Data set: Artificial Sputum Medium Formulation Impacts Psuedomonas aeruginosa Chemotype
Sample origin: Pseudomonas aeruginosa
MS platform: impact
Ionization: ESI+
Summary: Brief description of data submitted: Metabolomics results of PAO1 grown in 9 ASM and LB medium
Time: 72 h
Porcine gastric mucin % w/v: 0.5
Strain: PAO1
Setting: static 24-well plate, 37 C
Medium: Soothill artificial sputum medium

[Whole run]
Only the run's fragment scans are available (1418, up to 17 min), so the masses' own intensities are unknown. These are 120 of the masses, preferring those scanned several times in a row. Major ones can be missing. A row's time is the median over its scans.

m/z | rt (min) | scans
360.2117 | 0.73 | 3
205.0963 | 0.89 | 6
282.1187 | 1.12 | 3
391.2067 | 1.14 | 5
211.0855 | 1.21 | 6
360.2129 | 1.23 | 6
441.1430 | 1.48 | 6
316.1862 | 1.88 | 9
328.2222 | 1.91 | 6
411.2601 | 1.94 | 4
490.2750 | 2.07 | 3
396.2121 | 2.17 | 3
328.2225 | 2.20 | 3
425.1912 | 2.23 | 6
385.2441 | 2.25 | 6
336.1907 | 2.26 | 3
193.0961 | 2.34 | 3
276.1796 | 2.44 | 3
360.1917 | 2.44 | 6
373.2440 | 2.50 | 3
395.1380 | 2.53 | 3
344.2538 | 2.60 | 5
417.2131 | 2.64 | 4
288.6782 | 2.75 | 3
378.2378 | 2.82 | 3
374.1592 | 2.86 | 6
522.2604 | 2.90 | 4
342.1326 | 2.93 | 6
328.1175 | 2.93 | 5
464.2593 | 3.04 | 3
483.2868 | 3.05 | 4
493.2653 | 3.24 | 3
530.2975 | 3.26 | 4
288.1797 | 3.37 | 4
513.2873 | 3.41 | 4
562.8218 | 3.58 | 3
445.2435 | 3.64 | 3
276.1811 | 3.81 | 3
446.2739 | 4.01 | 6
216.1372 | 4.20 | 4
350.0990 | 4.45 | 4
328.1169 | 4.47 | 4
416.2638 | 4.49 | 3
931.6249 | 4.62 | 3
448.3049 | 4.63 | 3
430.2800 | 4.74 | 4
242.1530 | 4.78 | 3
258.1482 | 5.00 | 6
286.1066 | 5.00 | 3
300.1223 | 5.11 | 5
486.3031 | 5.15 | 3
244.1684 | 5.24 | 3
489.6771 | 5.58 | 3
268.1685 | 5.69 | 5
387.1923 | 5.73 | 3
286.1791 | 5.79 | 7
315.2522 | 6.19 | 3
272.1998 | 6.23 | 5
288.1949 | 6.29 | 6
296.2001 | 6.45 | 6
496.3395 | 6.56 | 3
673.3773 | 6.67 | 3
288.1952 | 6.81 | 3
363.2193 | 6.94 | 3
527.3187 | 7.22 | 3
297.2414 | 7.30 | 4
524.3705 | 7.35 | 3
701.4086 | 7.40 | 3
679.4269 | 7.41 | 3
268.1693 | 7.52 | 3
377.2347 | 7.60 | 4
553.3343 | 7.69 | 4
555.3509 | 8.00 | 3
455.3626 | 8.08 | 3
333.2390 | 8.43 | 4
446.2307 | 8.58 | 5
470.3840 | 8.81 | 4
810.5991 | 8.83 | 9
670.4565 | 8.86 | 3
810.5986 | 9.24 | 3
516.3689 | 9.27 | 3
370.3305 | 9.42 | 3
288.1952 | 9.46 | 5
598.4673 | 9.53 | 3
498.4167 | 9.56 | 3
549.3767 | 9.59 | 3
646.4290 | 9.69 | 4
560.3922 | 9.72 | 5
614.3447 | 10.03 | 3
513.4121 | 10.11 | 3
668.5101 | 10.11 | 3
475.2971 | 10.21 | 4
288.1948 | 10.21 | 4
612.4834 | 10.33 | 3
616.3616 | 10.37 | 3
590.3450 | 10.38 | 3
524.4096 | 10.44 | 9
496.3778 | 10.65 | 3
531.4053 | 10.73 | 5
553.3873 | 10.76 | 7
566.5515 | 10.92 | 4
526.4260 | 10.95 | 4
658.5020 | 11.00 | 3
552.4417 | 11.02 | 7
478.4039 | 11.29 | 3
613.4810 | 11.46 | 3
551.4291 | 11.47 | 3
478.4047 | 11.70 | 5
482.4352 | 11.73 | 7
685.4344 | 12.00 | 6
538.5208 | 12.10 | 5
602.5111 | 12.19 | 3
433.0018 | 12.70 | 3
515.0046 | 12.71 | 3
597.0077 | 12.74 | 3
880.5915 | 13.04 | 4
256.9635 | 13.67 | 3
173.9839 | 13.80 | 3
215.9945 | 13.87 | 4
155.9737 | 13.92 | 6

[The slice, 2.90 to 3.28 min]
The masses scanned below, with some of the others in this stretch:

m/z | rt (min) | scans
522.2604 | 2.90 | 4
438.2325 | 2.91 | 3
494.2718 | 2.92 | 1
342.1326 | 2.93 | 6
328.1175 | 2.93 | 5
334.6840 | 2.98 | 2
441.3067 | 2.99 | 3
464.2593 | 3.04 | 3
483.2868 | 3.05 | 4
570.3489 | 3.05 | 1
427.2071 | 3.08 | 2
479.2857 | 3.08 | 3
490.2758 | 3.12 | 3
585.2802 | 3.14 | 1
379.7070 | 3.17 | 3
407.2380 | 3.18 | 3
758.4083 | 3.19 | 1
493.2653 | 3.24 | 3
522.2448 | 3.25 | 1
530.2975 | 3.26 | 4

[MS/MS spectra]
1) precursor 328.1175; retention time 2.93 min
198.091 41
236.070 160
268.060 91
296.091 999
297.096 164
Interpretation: Tentative composition C18H18NO5+. This scan alone may not settle the call. Confidence 0.69.
Annotated peaks: 296.091: C17H14NO4+ (CH4O lost); 268.060: C15H10NO4+ (C3H8O lost); 236.070: C15H10NO2+ (C3H8O3 lost); 198.091: C13H12NO+ (C5H6O4 lost)

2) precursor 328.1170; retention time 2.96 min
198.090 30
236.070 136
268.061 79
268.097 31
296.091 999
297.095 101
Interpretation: Tentative composition C18H18NO5+. This scan alone may not settle the call. Confidence 0.75.
Annotated peaks: 296.091: C17H14NO4+ (CH4O lost); 268.061: C15H10NO4+ (C3H8O lost); 236.070: C15H10NO2+ (C3H8O3 lost)

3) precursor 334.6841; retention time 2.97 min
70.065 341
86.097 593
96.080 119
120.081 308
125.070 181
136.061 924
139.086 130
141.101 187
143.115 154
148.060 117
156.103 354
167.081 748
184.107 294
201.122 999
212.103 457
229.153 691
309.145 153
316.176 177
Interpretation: Low-mass fragments fit 120.081 C8H10N+, 86.097 C5H12N+, 70.065 C4H8N+. Possible markers: 120.081 (phenylalanine immonium), 86.097 (leucine or isoleucine immonium), 70.065 (proline immonium).

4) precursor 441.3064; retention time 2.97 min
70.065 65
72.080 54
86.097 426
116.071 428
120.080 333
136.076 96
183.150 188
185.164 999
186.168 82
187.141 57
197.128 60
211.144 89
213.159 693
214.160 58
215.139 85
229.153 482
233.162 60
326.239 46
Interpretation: Ion C22H41N4O5+, likely [M+H]+ of C22H40N4O5; structure open. Confidence 0.95.
Annotated peaks: 233.162: C14H21N2O+; 229.153: C11H21N2O3+; 215.139: C10H19N2O3+; 213.159: C11H21N2O2+; 211.144: C11H19N2O2+; 197.128: C10H17N2O2+; 185.164: C10H21N2O+; 183.150: C10H19N2O+; 136.076: C8H10NO+; 120.080: C8H10N+; 116.071: C5H10NO2+; 86.097: C5H12N+; 72.080: C4H10N+; 70.065: C4H8N+

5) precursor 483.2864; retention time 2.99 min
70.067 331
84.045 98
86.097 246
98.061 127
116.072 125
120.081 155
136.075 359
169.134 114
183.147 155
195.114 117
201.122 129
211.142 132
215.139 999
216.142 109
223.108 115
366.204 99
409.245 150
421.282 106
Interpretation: Low-mass fragments fit 169.134 C9H17N2O+, 120.081 C8H10N+, 86.097 C5H12N+, 84.045 C4H6NO+. Possible markers: 120.081 (phenylalanine immonium), 86.097 (leucine or isoleucine immonium).

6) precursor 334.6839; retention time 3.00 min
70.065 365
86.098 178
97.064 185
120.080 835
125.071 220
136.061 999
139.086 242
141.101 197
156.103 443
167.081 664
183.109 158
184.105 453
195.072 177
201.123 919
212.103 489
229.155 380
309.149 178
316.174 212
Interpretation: Low-mass fragments fit 120.080 C8H10N+, 70.065 C4H8N+. Possible markers: 120.080 (phenylalanine immonium), 70.065 (proline immonium).

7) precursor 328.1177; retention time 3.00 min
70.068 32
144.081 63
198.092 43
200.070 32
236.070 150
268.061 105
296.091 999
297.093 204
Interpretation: Tentative composition C18H18NO5+. This scan alone may not settle the call. Confidence 0.72.
Annotated peaks: 296.091: C17H14NO4+ (CH4O lost); 268.061: C15H10NO4+ (C3H8O lost); 236.070: C15H10NO2+ (C3H8O3 lost); 144.081: C10H10N+ (C8H8O5 lost)

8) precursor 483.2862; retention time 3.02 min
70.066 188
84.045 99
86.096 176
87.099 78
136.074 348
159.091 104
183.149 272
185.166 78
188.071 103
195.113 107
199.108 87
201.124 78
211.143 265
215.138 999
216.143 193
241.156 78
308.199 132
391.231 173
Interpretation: Low-mass fragments fit 86.096 C5H12N+, 84.045 C4H6NO+. Possible markers: 86.096 (leucine or isoleucine immonium).

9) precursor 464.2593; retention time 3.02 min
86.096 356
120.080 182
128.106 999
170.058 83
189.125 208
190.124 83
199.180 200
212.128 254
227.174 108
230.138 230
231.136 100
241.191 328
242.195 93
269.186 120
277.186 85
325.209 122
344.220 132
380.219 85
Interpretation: Low-mass fragments fit 86.096 C5H12N+. Possible markers: 86.096 (leucine or isoleucine immonium).

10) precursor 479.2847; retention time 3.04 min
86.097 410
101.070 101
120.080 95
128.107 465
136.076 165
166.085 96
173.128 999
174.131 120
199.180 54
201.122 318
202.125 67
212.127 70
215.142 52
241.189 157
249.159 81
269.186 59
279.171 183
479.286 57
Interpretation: Ion C24H39N4O6+, likely [M+H]+ of C24H38N4O6; structure open. Confidence 0.79.
Annotated peaks: 479.286: C24H39N4O6+ (precursor); 279.171: C15H23N2O3+; 269.186: C14H25N2O3+; 249.159: C14H21N2O2+; 241.189: C13H25N2O2+; 215.142: C15H19O+; 212.127: C11H18NO3+; 201.122: C9H17N2O3+; 199.180: C11H23N2O+; 173.128: C8H17N2O2+; 166.085: C9H12NO2+; 136.076: C8H10NO+; 128.107: C7H14NO+; 120.080: C8H10N+; 101.070: C4H9N2O+; 86.097: C5H12N+

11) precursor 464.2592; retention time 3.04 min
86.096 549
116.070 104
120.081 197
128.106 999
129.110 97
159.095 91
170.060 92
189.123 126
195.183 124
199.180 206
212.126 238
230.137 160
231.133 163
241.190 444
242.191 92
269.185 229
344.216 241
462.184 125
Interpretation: Low-mass fragments fit 120.081 C8H10N+, 116.070 C5H10NO2+, 86.096 C5H12N+. Possible markers: 120.081 (phenylalanine immonium), 86.096 (leucine or isoleucine immonium).

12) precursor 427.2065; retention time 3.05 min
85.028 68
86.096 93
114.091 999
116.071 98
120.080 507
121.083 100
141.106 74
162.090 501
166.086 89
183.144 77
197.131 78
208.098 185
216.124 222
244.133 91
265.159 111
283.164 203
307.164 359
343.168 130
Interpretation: Ion C20H31N2O8+, likely [M+H]+ of C20H30N2O8; structure open. This scan alone may not settle the call. Confidence 0.89.
Annotated peaks: 307.164: C16H23N2O4+ (C4H8O4 lost); 283.164: C14H23N2O4+ (C6H8O4 lost); 265.159: C19H21O+; 244.133: C15H18NO2+ (C5H13NO6 lost); 216.124: C10H18NO4+; 197.131: C15H17+; 166.086: C9H12NO2+; 162.090: C10H12NO+; 120.080: C8H10N+; 116.071: C5H10NO2+; 114.091: C6H12NO+; 86.096: C5H12N+; 85.028: C4H5O2+

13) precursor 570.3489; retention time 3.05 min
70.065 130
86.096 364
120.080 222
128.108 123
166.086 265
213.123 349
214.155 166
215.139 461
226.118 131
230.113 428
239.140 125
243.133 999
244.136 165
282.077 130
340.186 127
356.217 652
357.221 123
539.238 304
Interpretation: Tentative formulas, best first: C28H54NNaO7P+ 0.12. Low-mass fragments fit 128.108 C7H14NO+, 120.080 C8H10N+, 86.096 C5H12N+, 70.065 C4H8N+. Possible markers: 120.080 (phenylalanine immonium), 86.096 (leucine or isoleucine immonium).

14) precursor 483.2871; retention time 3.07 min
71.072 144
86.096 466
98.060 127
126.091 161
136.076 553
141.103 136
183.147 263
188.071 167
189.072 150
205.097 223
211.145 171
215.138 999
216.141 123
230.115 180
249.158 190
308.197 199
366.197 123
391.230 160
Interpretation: Tentative formulas, best first: C25H43N2O5S+ 0.19. Low-mass fragments fit 86.096 C5H12N+. Possible markers: 86.096 (leucine or isoleucine immonium).

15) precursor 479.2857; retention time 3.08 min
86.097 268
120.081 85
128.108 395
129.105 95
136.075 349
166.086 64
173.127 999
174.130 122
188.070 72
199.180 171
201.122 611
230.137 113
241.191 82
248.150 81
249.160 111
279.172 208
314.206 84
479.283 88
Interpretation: Ion C24H39N4O6+, likely [M+H]+ of C24H38N4O6; structure open. Confidence 0.78.
Annotated peaks: 479.283: C24H39N4O6+ (precursor); 314.206: C15H28N3O4+ (C9H11NO2 lost); 249.160: C14H21N2O2+; 248.150: C11H22NO5+; 241.191: C13H25N2O2+; 230.137: C11H20NO4+; 201.122: C9H17N2O3+; 199.180: C11H23N2O+; 188.070: C11H10NO2+; 173.127: C8H17N2O2+; 166.086: C9H12NO2+; 136.075: C8H10NO+; 128.108: C7H14NO+; 120.081: C8H10N+; 86.097: C5H12N+

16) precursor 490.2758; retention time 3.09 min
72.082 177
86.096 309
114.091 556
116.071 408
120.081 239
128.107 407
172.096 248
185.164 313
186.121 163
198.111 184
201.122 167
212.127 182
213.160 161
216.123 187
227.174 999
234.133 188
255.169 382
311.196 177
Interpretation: Ion C22H40N3O9+, likely [M+H]+ of C22H39N3O9; structure open. This scan alone may not settle the call. Confidence 0.74.
Annotated peaks: 311.196: C16H27N2O4+ (C6H13NO5 lost); 255.169: C13H23N2O3+; 234.133: C10H20NO5+; 227.174: C12H23N2O2+; 216.123: C10H18NO4+; 213.160: C11H21N2O2+; 212.127: C11H18NO3+; 201.122: C9H17N2O3+; 198.111: C10H16NO3+; 186.121: C8H16N3O2+; 185.164: C10H21N2O+; 172.096: C8H14NO3+; 128.107: C7H14NO+; 120.081: C8H10N+; 116.071: C5H10NO2+; 114.091: C6H12NO+; 86.096: C5H12N+; 72.082: C4H10N+

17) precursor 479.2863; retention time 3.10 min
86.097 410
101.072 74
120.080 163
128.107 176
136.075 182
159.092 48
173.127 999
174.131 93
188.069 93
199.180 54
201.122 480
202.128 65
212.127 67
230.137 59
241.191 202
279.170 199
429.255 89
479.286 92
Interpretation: Ion C24H39N4O6+, likely [M+H]+ of C24H38N4O6; structure open. Confidence 0.78.
Annotated peaks: 479.286: C24H39N4O6+ (precursor); 279.170: C15H23N2O3+; 241.191: C13H25N2O2+; 212.127: C11H18NO3+; 201.122: C9H17N2O3+; 199.180: C11H23N2O+; 188.069: C11H10NO2+; 173.127: C8H17N2O2+; 159.092: C10H11N2+; 136.075: C8H10NO+; 128.107: C7H14NO+; 120.080: C8H10N+; 101.072: C4H9N2O+; 86.097: C5H12N+

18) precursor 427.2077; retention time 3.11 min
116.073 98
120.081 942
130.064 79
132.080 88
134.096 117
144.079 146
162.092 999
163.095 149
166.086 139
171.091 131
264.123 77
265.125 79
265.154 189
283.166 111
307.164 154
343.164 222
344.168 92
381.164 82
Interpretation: Ion C20H31N2O8+, likely [M+H]+ of C20H30N2O8; structure open. This scan alone may not settle the call. Confidence 0.89.
Annotated peaks: 381.164: C18H25N2O7+ (C2H6O lost); 343.164: C19H23N2O4+; 307.164: C16H23N2O4+ (C4H8O4 lost); 283.166: C14H23N2O4+ (C6H8O4 lost); 265.154: C14H21N2O3+ (C6H10O5 lost); 264.123: C14H18NO4+ (C6H13NO4 lost); 171.091: C11H11N2+; 166.086: C9H12NO2+; 162.092: C10H12NO+; 144.079: C10H10N+; 134.096: C9H12N+; 132.080: C9H10N+; 130.064: C9H8N+; 120.081: C8H10N+

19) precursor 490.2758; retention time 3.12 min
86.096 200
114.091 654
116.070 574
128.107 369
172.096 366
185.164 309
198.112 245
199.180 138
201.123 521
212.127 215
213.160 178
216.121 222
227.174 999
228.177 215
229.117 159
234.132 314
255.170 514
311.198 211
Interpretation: Ion C22H40N3O9+, likely [M+H]+ of C22H39N3O9; structure open. This scan alone may not settle the call. Confidence 0.74.
Annotated peaks: 255.170: C13H23N2O3+; 234.132: C10H20NO5+; 229.117: C10H17N2O4+; 227.174: C12H23N2O2+; 216.121: C10H18NO4+; 213.160: C11H21N2O2+; 212.127: C11H18NO3+; 201.123: C9H17N2O3+; 199.180: C11H23N2O+; 198.112: C10H16NO3+; 185.164: C10H21N2O+; 172.096: C8H14NO3+; 128.107: C7H14NO+; 116.070: C5H10NO2+; 114.091: C6H12NO+; 86.096: C5H12N+

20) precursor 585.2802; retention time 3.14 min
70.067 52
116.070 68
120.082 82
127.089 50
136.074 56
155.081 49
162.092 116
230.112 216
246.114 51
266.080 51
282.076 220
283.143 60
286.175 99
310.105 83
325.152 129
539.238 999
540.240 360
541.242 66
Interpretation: Losses from the precursor: C2H6O to 539.238. Low-mass fragments fit 116.070 C5H10NO2+.

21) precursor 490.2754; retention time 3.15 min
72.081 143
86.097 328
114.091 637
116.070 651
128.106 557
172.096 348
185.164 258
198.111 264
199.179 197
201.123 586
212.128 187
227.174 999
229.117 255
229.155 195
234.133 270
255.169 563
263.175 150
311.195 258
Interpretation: Ion C22H40N3O9+, likely [M+H]+ of C22H39N3O9; structure open. This scan alone may not settle the call. Confidence 0.87.
Annotated peaks: 311.195: C16H27N2O4+ (C6H13NO5 lost); 263.175: C15H23N2O2+; 255.169: C13H23N2O3+; 234.133: C10H20NO5+; 229.155: C11H21N2O3+; 229.117: C10H17N2O4+; 227.174: C12H23N2O2+; 212.128: C11H18NO3+; 201.123: C9H17N2O3+; 199.179: C11H23N2O+; 198.111: C10H16NO3+; 185.164: C10H21N2O+; 172.096: C8H14NO3+; 128.106: C7H14NO+; 116.070: C5H10NO2+; 114.091: C6H12NO+; 86.097: C5H12N+; 72.081: C4H10N+

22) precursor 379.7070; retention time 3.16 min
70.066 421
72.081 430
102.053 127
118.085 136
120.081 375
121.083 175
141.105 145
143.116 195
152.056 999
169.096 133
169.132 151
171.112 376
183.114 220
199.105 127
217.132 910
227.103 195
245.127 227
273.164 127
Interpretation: Low-mass fragments fit 120.081 C8H10N+, 118.085 C5H12NO2+, 72.081 C4H10N+, 70.066 C4H8N+. Possible markers: 120.081 (phenylalanine immonium), 70.066 (proline immonium).

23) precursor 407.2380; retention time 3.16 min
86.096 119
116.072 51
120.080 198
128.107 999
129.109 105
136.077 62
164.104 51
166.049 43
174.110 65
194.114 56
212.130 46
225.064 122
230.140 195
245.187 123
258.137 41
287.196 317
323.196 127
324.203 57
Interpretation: Ion C18H35N2O8+, likely [M+H]+ of C18H34N2O8; structure open. This scan alone may not settle the call. Confidence 0.79.
Annotated peaks: 323.196: C17H27N2O4+; 287.196: C14H27N2O4+ (C4H8O4 lost); 245.187: C17H25O+; 166.049: C8H8NO3+; 128.107: C7H14NO+; 120.080: C8H10N+; 86.096: C5H12N+

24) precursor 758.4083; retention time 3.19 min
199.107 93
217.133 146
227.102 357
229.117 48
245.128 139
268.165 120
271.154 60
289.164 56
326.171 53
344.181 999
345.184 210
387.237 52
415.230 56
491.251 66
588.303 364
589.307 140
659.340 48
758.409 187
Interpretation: Ion C37H56N7O10+, likely [M+H]+ of C37H55N7O10; structure open. Confidence 0.87. Likely class: Carboxylic acids and derivatives.
Structure candidates for C37H55N7O10 [M+H]+, most likely first: 0.22 CC(NC(=O)C(N)C(C)C)C(=O)N1CCCC1C(=O)NC(Cc1ccccc1)C(=O)N1CCCC1C(=O)NC(CCC(=O)O)C(=O)NC(C(=O)O)C(C)C (in silico); 0.78 not listed
Annotated peaks: 758.409: C37H56N7O10+ (precursor); 659.340: C32H47N6O9+ (C5H9NO lost); 268.165: C13H22N3O3+; 245.128: C14H17N2O2+; 217.133: C13H17N2O+; 199.107: C9H15N2O3+

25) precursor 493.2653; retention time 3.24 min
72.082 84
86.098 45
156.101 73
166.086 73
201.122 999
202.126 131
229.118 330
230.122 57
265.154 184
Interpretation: Composition C24H37N4O7+; not identified further. Confidence 0.94.
Annotated peaks: 265.154: C14H21N2O3+; 229.118: C10H17N2O4+; 201.122: C9H17N2O3+; 166.086: C9H12NO2+; 156.101: C8H14NO2+; 72.082: C4H10N+

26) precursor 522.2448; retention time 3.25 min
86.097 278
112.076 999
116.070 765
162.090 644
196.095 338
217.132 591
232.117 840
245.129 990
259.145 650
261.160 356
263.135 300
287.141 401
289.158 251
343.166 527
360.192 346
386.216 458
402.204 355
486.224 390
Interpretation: Ion C25H36N3O9+, likely [M+H]+ of C25H35N3O9; structure open. This scan alone may not settle the call. Confidence 0.79.
Structure candidates for C25H35N3O9 [M+H]+, most likely first: 0.12 O=C(CN1CCCC1C(=O)NC(Cc1ccccc1)C(=O)N1CCCC1C(=O)O)C(O)C(O)C(O)CO (in silico); 0.88 not listed
Annotated peaks: 486.224: C25H32N3O7+ (2 H2O lost); 402.204: C21H28N3O5+ (C4H8O4 lost); 386.216: C19H32NO7+ (C6H4N2O2 lost); 360.192: C19H26N3O4+ (C6H10O5 lost); 287.141: C21H19O+; 261.160: C15H21N2O2+; 245.129: C14H17N2O2+; 232.117: C10H18NO5+; 217.132: C13H17N2O+; 196.095: C10H14NO3+; 162.090: C10H12NO+; 116.070: C5H10NO2+; 112.076: C6H10NO+; 86.097: C5H12N+

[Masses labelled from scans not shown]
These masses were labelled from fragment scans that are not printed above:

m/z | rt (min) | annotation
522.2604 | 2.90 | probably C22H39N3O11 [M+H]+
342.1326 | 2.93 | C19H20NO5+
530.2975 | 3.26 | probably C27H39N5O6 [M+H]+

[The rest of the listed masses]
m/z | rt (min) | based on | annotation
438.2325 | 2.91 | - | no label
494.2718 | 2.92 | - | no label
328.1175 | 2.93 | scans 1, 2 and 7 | tentatively C18H18NO5+
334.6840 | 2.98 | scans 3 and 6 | no label
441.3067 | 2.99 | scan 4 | probably C22H40N4O5 [M+H]+
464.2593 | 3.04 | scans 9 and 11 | no label
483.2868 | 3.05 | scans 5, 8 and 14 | no label
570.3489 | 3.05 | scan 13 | no label
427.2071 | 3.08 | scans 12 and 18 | probably C20H30N2O8 [M+H]+
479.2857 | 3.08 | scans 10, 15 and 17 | probably C24H38N4O6 [M+H]+
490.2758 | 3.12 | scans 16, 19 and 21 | probably C22H39N3O9 [M+H]+
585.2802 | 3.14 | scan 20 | no label
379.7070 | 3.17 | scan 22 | no label
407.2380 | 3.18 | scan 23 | probably C18H34N2O8 [M+H]+
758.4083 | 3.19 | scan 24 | probably C37H55N7O10 [M+H]+
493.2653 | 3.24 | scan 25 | C24H37N4O7+
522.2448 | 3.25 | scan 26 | probably C25H35N3O9 [M+H]+